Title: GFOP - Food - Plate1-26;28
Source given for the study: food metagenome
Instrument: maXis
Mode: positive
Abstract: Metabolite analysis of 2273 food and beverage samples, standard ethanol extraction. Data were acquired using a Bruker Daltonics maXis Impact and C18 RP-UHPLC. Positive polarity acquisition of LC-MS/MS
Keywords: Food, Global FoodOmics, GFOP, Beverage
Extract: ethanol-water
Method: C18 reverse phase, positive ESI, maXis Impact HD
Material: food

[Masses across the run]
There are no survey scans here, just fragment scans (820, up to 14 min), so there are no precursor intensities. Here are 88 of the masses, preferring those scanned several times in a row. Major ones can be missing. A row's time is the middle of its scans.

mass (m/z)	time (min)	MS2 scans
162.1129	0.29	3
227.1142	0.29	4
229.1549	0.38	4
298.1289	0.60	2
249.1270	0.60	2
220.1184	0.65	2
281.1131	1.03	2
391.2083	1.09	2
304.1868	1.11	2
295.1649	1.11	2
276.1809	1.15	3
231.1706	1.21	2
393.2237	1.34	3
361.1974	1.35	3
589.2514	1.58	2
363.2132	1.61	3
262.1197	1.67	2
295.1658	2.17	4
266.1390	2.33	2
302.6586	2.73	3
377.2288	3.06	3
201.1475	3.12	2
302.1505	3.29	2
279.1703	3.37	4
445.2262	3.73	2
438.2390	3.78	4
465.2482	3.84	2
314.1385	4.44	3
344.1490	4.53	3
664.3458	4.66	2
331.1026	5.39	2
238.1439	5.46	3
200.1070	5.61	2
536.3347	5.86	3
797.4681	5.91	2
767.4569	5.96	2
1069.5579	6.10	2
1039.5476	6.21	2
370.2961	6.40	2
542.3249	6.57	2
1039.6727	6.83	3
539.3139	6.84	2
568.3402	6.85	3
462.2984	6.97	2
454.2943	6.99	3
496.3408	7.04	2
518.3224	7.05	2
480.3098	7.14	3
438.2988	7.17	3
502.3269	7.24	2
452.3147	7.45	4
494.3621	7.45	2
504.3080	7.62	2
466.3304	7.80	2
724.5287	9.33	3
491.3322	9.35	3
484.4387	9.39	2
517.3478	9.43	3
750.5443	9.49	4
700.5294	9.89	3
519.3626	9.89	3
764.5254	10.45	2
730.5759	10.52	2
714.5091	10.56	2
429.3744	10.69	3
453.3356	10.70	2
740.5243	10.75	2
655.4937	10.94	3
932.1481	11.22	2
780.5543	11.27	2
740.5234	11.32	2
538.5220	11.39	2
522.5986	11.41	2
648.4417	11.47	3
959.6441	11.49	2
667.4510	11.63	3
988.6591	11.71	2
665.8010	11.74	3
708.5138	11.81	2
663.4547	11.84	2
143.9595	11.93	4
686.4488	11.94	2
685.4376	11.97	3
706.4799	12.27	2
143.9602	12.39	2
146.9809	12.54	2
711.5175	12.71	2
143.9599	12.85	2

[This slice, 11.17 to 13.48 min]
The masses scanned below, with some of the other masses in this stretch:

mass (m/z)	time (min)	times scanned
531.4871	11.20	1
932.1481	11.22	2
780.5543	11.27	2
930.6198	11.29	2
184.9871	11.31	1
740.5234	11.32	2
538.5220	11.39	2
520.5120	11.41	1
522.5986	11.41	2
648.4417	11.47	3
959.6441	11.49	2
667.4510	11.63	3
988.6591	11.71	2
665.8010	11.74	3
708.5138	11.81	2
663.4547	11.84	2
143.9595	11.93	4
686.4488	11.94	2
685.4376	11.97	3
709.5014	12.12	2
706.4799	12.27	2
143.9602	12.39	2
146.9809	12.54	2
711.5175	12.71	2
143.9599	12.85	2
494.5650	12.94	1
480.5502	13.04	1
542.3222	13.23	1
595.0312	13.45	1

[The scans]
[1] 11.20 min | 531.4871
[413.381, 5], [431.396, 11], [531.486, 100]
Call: C32H64N2NaO2+; most likely C32H64N2O2 as [M+Na]+. No structure assigned. Likely class: Fatty Acyls. This ion alone may not settle the call.
Fragment ions:
531.486 precursor
431.396 C26H52N2NaO+

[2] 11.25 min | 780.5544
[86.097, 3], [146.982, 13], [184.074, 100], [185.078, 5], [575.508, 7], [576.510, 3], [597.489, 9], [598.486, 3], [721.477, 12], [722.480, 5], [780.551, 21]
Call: Ion formula probably C42H80NNaO8P+.
Fragment ions:
780.551 precursor
721.477 C39H71NaO8P+ (loss of C3H9N)
146.982 C2H5NaO4P+

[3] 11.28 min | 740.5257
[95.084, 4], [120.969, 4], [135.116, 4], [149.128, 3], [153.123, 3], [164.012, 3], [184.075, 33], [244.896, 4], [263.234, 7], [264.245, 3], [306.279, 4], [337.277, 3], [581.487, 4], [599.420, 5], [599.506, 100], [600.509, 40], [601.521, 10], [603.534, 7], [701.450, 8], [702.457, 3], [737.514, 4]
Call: The ion is C41H75NO8P+.
Fragment ions:
603.534 C39H71O4+
601.521 C39H69O4+
599.506 C39H67O4+
306.279 C20H36NO+
184.075 C5H15NO4P+

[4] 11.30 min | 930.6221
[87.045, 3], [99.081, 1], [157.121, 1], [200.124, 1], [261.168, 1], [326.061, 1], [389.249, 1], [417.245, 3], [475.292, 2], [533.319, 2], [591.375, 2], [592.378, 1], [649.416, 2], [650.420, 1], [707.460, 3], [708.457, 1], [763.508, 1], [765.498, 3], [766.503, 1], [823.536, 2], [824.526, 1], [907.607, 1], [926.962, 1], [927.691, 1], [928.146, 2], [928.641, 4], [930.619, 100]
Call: Low-mass fragments fit 99.081 C6H11O+, 87.045 C4H7O2+.

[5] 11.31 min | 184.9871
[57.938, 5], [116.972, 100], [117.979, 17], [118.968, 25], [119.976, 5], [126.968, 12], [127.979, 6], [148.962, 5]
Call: Likely inorganic or metal-containing ion.

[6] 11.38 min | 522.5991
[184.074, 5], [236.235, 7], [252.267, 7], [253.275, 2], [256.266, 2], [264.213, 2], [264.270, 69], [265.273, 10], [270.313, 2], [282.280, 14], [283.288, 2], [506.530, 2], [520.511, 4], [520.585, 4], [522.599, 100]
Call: The ion is C36H76N+. This scan alone may not settle the call.

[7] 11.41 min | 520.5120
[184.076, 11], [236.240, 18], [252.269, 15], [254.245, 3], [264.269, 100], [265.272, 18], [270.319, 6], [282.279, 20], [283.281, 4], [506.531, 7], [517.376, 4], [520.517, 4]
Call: The fragments point to ceramide: Cer 18:1;O2/16:0, C34H67NO3, [M+H-H2O]+.
Fragment ions:
282.279 C18H36NO+
264.269 C18H34N+
252.269 C17H34N+

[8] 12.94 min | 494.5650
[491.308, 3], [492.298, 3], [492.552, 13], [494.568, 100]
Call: Ion formula probably C34H72N+. This scan alone may not settle the call.

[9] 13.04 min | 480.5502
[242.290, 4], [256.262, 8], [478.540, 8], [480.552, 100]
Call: Ion formula probably C33H70N+. This scan alone may not settle the call.

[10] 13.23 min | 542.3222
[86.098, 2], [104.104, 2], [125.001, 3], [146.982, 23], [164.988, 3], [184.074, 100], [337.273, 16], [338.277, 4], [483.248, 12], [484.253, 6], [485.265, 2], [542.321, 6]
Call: Ion formula probably C26H50NNaO7P+.
Fragment ions:
542.321 precursor
483.248 C23H41NaO7P+ (loss of C3H9N)
146.982 C2H5NaO4P+

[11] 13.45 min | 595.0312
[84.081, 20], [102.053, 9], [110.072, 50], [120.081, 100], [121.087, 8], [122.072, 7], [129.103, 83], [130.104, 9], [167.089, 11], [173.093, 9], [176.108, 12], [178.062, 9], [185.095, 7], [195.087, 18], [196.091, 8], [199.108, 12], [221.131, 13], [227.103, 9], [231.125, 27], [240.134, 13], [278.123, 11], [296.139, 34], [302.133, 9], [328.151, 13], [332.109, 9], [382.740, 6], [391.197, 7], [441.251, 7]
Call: Low-mass fragments fit 129.103 C6H13N2O+, 120.081 C8H10N+, 84.081 C5H10N+. Possible markers: 120.081 (phenylalanine immonium), 84.081 (lysine or pipecolate immonium).

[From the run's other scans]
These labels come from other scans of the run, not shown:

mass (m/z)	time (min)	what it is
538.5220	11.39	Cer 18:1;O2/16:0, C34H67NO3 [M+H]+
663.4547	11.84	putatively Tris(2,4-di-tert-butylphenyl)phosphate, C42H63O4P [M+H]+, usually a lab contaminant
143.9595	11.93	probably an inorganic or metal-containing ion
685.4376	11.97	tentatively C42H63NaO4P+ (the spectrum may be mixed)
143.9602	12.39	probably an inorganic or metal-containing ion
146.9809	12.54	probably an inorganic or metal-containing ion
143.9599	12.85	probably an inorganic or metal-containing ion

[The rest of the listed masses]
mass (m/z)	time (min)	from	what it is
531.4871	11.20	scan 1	probably C32H64N2O2 [M+Na]+
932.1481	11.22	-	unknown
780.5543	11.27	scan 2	tentatively C42H80NNaO8P+
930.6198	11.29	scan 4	unknown
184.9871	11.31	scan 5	probably an inorganic or metal-containing ion
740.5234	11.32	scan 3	C41H75NO8P+
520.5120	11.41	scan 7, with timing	probably [M+H-H2O]+ of the molecule that gives 538.5220 (Cer 18:1;O2/16:0)
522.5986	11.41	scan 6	probably C36H76N+
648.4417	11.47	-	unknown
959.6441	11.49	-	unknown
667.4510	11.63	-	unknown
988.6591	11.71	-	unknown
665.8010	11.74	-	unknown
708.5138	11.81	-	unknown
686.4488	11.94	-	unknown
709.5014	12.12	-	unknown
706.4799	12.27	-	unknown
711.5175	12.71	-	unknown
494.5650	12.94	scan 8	tentatively C34H72N+
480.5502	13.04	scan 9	tentatively C33H70N+
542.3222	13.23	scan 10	tentatively C26H50NNaO7P+
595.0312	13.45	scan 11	unknown

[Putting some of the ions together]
- At 11.39 min, 2 masses probably come from one molecule, Cer 18:1;O2/16:0 (C34H67NO3): 538.5220 [M+H]+ and 520.5120 [M+H-H2O]+.